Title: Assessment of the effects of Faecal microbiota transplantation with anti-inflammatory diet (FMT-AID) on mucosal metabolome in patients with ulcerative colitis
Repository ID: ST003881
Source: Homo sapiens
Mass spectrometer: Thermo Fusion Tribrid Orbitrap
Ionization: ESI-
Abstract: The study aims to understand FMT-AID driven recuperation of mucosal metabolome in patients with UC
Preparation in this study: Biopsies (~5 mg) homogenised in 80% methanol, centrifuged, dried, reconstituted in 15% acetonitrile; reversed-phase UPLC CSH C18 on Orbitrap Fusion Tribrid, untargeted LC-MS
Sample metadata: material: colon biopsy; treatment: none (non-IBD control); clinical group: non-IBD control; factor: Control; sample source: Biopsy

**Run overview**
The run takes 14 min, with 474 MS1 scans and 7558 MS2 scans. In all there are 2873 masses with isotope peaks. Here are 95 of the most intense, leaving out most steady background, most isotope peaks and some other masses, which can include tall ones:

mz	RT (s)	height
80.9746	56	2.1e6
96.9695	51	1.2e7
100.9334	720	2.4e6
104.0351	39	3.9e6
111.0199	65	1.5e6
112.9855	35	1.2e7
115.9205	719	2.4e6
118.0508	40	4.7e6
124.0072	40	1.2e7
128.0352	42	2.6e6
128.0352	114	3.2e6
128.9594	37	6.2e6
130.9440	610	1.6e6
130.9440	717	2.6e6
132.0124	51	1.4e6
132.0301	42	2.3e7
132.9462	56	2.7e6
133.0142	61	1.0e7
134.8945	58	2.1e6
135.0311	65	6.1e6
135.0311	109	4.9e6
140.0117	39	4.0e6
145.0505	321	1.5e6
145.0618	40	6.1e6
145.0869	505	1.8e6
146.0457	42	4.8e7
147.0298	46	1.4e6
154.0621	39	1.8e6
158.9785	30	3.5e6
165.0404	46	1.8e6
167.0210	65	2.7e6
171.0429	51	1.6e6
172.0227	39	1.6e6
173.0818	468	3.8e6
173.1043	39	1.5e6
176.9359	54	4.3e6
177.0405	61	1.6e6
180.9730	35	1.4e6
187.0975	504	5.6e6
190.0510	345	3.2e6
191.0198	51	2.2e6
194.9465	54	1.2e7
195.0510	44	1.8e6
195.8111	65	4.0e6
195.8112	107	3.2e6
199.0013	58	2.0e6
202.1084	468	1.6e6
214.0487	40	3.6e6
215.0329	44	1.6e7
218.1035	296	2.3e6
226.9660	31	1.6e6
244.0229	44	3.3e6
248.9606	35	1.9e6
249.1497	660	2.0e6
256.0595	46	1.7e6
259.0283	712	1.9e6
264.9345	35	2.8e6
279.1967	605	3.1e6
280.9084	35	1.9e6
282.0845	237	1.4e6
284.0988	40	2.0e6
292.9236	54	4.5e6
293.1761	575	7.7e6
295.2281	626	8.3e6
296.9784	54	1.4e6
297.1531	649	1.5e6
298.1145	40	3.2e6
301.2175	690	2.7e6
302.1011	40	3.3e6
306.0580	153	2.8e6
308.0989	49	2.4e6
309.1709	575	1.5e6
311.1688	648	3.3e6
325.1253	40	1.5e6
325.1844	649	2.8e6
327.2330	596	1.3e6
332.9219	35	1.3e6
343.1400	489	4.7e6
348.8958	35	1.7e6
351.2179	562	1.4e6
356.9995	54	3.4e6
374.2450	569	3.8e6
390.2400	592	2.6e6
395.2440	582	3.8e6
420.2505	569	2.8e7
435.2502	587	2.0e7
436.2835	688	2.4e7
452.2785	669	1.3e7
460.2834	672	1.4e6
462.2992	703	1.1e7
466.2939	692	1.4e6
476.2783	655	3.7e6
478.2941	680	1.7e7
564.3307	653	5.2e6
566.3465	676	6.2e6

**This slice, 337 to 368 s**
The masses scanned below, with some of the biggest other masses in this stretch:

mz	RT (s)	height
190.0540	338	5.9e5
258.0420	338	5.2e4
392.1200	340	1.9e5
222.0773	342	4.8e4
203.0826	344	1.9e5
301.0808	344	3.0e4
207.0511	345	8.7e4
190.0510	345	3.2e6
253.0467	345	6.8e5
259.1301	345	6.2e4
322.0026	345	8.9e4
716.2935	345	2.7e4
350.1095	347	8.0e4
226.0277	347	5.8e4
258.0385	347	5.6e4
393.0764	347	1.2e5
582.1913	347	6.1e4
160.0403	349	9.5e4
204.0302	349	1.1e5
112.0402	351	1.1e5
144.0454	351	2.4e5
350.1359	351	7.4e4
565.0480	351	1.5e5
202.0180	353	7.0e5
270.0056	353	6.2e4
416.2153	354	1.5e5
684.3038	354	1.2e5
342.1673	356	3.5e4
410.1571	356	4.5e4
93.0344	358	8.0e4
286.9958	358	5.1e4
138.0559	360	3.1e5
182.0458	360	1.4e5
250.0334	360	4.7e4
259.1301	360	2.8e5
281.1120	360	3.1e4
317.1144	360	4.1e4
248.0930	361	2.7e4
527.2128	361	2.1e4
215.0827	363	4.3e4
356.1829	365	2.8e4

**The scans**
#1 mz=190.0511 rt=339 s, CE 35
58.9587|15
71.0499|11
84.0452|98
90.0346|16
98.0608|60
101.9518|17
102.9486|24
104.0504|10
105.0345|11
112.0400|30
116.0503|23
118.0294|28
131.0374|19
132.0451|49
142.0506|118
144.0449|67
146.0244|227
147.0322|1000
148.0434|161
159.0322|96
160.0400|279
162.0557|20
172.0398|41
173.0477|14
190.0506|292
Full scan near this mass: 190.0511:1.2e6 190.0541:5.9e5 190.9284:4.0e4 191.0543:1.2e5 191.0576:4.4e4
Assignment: The ion is C10H8NO3-.
Annotated peaks: 132.0451 C8H6NO- (C2H2O2 lost); 144.0449 C9H6NO- (CH2O2 lost); 147.0322 C8H5NO2-•; 160.0400 C9H6NO2- (CH2O lost); 172.0398 C10H6NO2- (H2O lost); 190.0506 C10H8NO3- (precursor)

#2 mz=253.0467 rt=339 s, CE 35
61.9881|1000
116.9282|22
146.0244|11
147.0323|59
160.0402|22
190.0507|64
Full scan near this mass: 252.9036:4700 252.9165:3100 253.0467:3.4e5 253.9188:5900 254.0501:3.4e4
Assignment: Comes out with scan 1, and together they fit one molecule, C10H9NO3, as [M-H]- there and [M+NO3]- here. That would make the ion C10H9N2O6-.

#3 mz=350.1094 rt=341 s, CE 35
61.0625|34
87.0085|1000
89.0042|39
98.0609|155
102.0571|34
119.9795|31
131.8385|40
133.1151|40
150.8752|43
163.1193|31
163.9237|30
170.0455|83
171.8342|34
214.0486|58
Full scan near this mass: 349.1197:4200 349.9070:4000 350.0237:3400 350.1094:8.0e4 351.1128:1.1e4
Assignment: C13H20NO10-; most likely C13H21NO10 as [M-H]-. No structure assigned. Likely class: Organooxygen compounds.
Chance of each structure for C13H21NO10 [M-H]-: N-Acetyl-9-O-acetylneuraminic acid, CC(=O)NC1C(O)CC(O)(C(=O)O)OC1C(O)C(O)COC(C)=O, p=49%; 7-O-Acetyl-N-acetylneuraminic acid, CC(=O)NC1C(O)CC(O)(C(=O)O)OC1C(OC(C)=O)C(O)CO, p=11%; CC(=O)NC1C(OC(C)=O)CC(O)(C(=O)O)OC1C(O)C(O)CO, p=6%; CC(=O)NC1C(O)CC(O)(C(=O)O)OC1C(O)C(CO)OC(C)=O, p=4%; none of these, p=30%
Annotated peaks: 87.0085 C3H3O3-; 98.0609 C5H8NO-; 170.0455 C7H8NO4- (C6H12O6 lost)

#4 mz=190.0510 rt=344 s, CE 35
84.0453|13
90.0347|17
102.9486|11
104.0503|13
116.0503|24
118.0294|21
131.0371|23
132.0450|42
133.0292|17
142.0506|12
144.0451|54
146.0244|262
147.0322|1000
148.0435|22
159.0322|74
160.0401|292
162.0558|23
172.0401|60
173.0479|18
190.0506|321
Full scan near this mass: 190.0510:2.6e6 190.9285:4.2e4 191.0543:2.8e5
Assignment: The ion is C10H8NO3-.
Annotated peaks: 132.0450 C8H6NO- (C2H2O2 lost); 144.0451 C9H6NO- (CH2O2 lost); 147.0322 C8H5NO2-•; 160.0401 C9H6NO2- (CH2O lost); 172.0401 C10H6NO2- (H2O lost); 190.0506 C10H8NO3- (precursor)

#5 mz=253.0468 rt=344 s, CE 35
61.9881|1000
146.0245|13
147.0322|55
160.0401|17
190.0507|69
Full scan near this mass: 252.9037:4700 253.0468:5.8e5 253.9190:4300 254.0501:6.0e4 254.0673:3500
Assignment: Elutes with scan 1, and the two masses fit one molecule, C10H9NO3, as [M-H]- there and [M+NO3]- here. That would make the ion C10H9N2O6-.

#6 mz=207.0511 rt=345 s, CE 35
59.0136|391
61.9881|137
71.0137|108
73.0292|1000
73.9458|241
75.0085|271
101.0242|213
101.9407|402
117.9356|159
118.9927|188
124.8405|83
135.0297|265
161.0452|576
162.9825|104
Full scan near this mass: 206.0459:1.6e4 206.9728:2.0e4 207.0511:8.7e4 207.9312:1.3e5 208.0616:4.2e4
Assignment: The ion is C7H11O7-.
Annotated peaks: 59.0136 C2H3O2- (C5H8O5 lost); 71.0137 C3H3O2- (C4H8O5 lost); 73.0292 C3H5O2- (C4H6O5 lost); 75.0085 C2H3O3- (C5H8O4 lost); 101.0242 C4H5O3- (C3H6O4 lost); 135.0297 C4H7O5- (C3H4O2 lost); 161.0452 C6H9O5- (CH2O2 lost)

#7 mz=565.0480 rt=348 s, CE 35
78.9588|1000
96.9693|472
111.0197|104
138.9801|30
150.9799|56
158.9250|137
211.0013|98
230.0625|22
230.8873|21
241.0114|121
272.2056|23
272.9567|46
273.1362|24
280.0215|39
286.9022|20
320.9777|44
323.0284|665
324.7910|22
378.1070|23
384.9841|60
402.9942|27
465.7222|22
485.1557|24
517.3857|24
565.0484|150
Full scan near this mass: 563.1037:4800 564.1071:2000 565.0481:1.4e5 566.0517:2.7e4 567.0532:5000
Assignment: [M-H]-, C15H24N2O17P2, O=c1nc(O)ccn1C1OC(COP(=O)(O)OP(=O)(O)OC2OC(CO)C(O)C(O)C2O)C(O)C1O, Uridine diphosphate glucose [level 2] A positional isomer or stereoisomer could give the same spectrum. Compound class: Pyrimidine nucleotides.
Annotated peaks: 78.9588 O3P-; 96.9693 H2O4P-; 111.0197 C4H3N2O2-; 138.9801 C2H4O5P-; 150.9799 C3H4O5P-; 211.0013 C5H8O7P-; 241.0114 C6H10O8P-; 280.0215 C8H11NO8P-; 320.9777 C6H11O11P2-; 323.0284 C9H12N2O9P-; 384.9841 C9H11N2O11P2- (C6H12O6 lost); 565.0484 C15H23N2O17P2- (precursor)

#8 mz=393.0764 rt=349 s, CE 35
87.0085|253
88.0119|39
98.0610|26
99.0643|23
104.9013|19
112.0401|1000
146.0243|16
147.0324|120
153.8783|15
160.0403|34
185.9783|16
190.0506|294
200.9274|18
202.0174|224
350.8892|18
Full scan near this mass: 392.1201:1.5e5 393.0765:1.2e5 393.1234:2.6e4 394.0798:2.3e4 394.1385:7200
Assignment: Level 4: C17H18N2O7S | [M-H]-.
Annotated peaks: 87.0085 C3H3O3-; 112.0401 C5H6NO2-; 147.0324 C8H5NO2-•; 190.0506 C10H8NO3-; 202.0174 C7H8NO4S- (C10H9NO3 lost)

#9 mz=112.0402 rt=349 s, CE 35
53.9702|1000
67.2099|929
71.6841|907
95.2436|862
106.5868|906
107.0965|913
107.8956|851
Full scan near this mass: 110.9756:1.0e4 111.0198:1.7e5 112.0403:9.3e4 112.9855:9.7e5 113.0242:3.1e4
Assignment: Comes out with scan 8, which has this ion among its fragments, so it may be a piece formed before the scan. Without that clue: The ion is C5H6NO2-. Possibly formed in the source. Much of the strong signal is not assigned to this ion.

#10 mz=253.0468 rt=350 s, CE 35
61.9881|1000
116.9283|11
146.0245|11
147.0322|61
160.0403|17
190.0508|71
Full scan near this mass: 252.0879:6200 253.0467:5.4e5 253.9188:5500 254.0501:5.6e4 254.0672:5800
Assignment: Elutes with scan 1, and together they fit one molecule, C10H9NO3, as [M-H]- there and [M+NO3]- here. That would make the ion C10H9N2O6-.

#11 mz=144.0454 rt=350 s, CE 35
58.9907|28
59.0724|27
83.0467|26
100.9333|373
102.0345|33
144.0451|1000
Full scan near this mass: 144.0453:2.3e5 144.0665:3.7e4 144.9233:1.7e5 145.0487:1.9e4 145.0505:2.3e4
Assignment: The ion is C9H6NO-. This ion alone may not settle the call.

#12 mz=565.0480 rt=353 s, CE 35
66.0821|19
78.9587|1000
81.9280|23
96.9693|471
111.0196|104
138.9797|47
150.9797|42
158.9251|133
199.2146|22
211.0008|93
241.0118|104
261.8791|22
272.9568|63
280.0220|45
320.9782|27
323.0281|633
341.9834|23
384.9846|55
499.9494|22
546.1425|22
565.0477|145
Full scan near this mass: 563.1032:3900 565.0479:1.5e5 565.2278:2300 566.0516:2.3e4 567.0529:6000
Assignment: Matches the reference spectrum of Uridine diphosphate glucose. Formula C15H24N2O17P2, ion [M-H]-, structure O=c1nc(O)ccn1C1OC(COP(=O)(O)OP(=O)(O)OC2OC(CO)C(O)C(O)C2O)C(O)C1O. Regioisomers cannot be ruled out by MS2. Class: Nucleosides, nucleotides, and analogues / Pyrimidine nucleotides.
Annotated peaks: 78.9587 O3P-; 96.9693 H2O4P-; 111.0196 C4H3N2O2-; 138.9797 C2H4O5P-; 150.9797 C3H4O5P-; 211.0008 C5H8O7P-; 241.0118 C6H10O8P-; 280.0220 C8H11NO8P-; 320.9782 C6H11O11P2-; 323.0281 C9H12N2O9P-; 565.0477 C15H23N2O17P2- (precursor)

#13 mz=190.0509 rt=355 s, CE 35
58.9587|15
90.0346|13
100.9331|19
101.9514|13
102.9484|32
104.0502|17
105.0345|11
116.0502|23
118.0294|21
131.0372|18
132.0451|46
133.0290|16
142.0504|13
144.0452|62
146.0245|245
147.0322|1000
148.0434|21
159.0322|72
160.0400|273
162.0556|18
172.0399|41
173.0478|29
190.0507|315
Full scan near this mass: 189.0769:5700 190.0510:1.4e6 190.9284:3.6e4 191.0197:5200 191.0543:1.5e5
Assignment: The ion is C10H8NO3-.
Annotated peaks: 132.0451 C8H6NO- (C2H2O2 lost); 144.0452 C9H6NO- (CH2O2 lost); 147.0322 C8H5NO2-•; 160.0400 C9H6NO2- (CH2O lost); 172.0399 C10H6NO2- (H2O lost); 190.0507 C10H8NO3- (precursor)

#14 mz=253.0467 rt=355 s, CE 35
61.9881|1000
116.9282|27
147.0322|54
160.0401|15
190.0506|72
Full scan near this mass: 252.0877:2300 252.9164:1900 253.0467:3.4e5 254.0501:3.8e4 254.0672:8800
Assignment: This mass peaks at the same time as that of scan 1, and together they fit one molecule, C10H9NO3, as [M-H]- there and [M+NO3]- here. That would make the ion C10H9N2O6-.

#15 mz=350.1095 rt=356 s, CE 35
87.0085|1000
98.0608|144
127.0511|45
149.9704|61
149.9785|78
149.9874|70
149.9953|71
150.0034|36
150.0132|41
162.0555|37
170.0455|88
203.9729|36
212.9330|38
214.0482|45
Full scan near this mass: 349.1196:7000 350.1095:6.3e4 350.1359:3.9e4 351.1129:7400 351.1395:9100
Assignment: C13H20NO10-; most likely C13H21NO10 as [M-H]-. No structure assigned. Likely class: Organooxygen compounds.
Chance of each structure for C13H21NO10 [M-H]-: N-Acetyl-9-O-acetylneuraminic acid, CC(=O)NC1C(O)CC(O)(C(=O)O)OC1C(O)C(O)COC(C)=O, p=49%; 7-O-Acetyl-N-acetylneuraminic acid, CC(=O)NC1C(O)CC(O)(C(=O)O)OC1C(OC(C)=O)C(O)CO, p=14%; CC(=O)NC1C(O)CC(O)(C(=O)O)OC1C(O)C(CO)OC(C)=O, p=5%; CC(=O)NC1C(OC(C)=O)CC(O)(C(=O)O)OC1C(O)C(O)CO, p=4%; none of these, p=28%
Annotated peaks: 87.0085 C3H3O3-; 98.0608 C5H8NO-; 170.0455 C7H8NO4- (C6H12O6 lost)

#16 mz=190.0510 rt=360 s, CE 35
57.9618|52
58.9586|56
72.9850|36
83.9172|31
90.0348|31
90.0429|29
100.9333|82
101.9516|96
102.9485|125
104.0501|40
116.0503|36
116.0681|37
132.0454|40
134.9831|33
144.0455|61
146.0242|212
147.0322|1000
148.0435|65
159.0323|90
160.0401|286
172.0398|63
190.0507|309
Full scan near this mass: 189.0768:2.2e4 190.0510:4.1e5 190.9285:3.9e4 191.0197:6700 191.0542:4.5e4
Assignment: The ion is C10H8NO3-.
Annotated peaks: 144.0455 C9H6NO- (CH2O2 lost); 147.0322 C8H5NO2-•; 160.0401 C9H6NO2- (CH2O lost); 172.0398 C10H6NO2- (H2O lost); 190.0507 C10H8NO3- (precursor)

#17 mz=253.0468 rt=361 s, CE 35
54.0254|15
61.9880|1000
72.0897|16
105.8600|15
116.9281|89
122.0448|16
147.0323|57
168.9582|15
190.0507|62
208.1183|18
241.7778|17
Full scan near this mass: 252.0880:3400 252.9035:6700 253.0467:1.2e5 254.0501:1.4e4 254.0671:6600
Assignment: This mass peaks at the same time as that of scan 1, and together they fit one molecule, C10H9NO3, as [M-H]- there and [M+NO3]- here. So this ion is probably C10H9N2O6-.

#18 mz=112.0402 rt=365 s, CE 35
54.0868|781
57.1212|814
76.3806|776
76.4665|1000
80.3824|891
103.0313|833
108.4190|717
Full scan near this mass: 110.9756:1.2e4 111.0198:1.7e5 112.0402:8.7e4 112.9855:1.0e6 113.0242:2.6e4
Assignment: This mass peaks at the same time as that of scan 8, which has this ion among its fragments, so it may be a piece formed before the scan. From this scan alone: Tentative composition C5H6NO2-. Possibly formed in the source. Much of the strong signal is not assigned to this ion.

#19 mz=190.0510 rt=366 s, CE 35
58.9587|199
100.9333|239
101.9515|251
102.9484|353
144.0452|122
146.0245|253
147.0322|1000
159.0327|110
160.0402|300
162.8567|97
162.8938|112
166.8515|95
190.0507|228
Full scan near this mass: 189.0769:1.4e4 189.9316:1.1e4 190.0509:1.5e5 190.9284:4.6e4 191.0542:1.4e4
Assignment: The ion is C10H8NO3-.
Annotated peaks: 144.0452 C9H6NO- (CH2O2 lost); 147.0322 C8H5NO2-•; 159.0327 C9H5NO2-•; 160.0402 C9H6NO2- (CH2O lost); 190.0507 C10H8NO3- (precursor)

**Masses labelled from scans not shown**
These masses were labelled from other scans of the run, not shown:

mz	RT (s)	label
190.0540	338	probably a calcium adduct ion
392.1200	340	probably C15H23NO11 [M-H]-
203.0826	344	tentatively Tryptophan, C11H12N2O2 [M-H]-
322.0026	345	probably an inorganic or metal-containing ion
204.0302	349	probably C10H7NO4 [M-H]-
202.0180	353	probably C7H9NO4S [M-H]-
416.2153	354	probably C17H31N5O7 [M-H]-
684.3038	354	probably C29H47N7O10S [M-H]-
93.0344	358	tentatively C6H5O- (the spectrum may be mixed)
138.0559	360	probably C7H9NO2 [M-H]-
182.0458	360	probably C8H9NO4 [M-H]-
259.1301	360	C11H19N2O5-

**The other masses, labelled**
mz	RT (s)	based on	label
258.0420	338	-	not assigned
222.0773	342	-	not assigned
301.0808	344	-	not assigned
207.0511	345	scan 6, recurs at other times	C7H11O7- (perhaps background, or a peak's tail)
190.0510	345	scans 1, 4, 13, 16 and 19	C10H8NO3-, which with 226.0277, 253.0467 and 258.0385 fits [M-H]- of C10H9NO3
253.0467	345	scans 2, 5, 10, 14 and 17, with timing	probably [M+NO3]- of the molecule that gives 190.0510 (C10H9NO3)
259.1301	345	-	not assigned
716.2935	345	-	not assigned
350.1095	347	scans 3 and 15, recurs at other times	probably C13H21NO10 [M-H]- (perhaps background, or a peak's tail)
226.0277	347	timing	probably [M+Cl]- of the molecule that gives 190.0510 (C10H9NO3)
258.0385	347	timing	probably [M-H+HCOONa]- of the molecule that gives 190.0510 (C10H9NO3)
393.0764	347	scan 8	probably C17H18N2O7S [M-H]-
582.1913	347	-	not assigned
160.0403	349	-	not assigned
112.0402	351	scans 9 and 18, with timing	C5H6NO2-, probably an in-source fragment of the molecule that gives 393.0764 (C17H18N2O7S)
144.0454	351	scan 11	probably C9H6NO-
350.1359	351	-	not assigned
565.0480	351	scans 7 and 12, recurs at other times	putatively Uridine diphosphate glucose or an isomer, C15H24N2O17P2 [M-H]- (perhaps background, or a peak's tail)
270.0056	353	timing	probably [M-H+HCOONa]- of the molecule that gives 202.0180 (C7H9NO4S)
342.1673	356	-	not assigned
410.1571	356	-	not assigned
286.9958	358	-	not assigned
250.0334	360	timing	probably [M-H+HCOONa]- of the molecule that gives 182.0458 (C8H9NO4)
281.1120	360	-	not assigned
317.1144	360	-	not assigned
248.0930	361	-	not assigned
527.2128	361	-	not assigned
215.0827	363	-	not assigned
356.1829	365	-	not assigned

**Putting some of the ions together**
- At 345 s, 4 masses probably come from one molecule, C10H9NO3: 190.0510 [M-H]-, 226.0277 [M+Cl]-, 253.0467 [M+NO3]- and 258.0385 [M-H+HCOONa]-.
- At 347 s, 2 masses probably come from one molecule, C17H18N2O7S: 393.0764 [M-H]- and 112.0402 fragment.
- At 353 s, 2 masses probably come from one molecule, C7H9NO4S: 202.0180 [M-H]- and 270.0056 [M-H+HCOONa]-.
- At 360 s, 2 masses probably come from one molecule, C8H9NO4: 182.0458 [M-H]- and 250.0334 [M-H+HCOONa]-.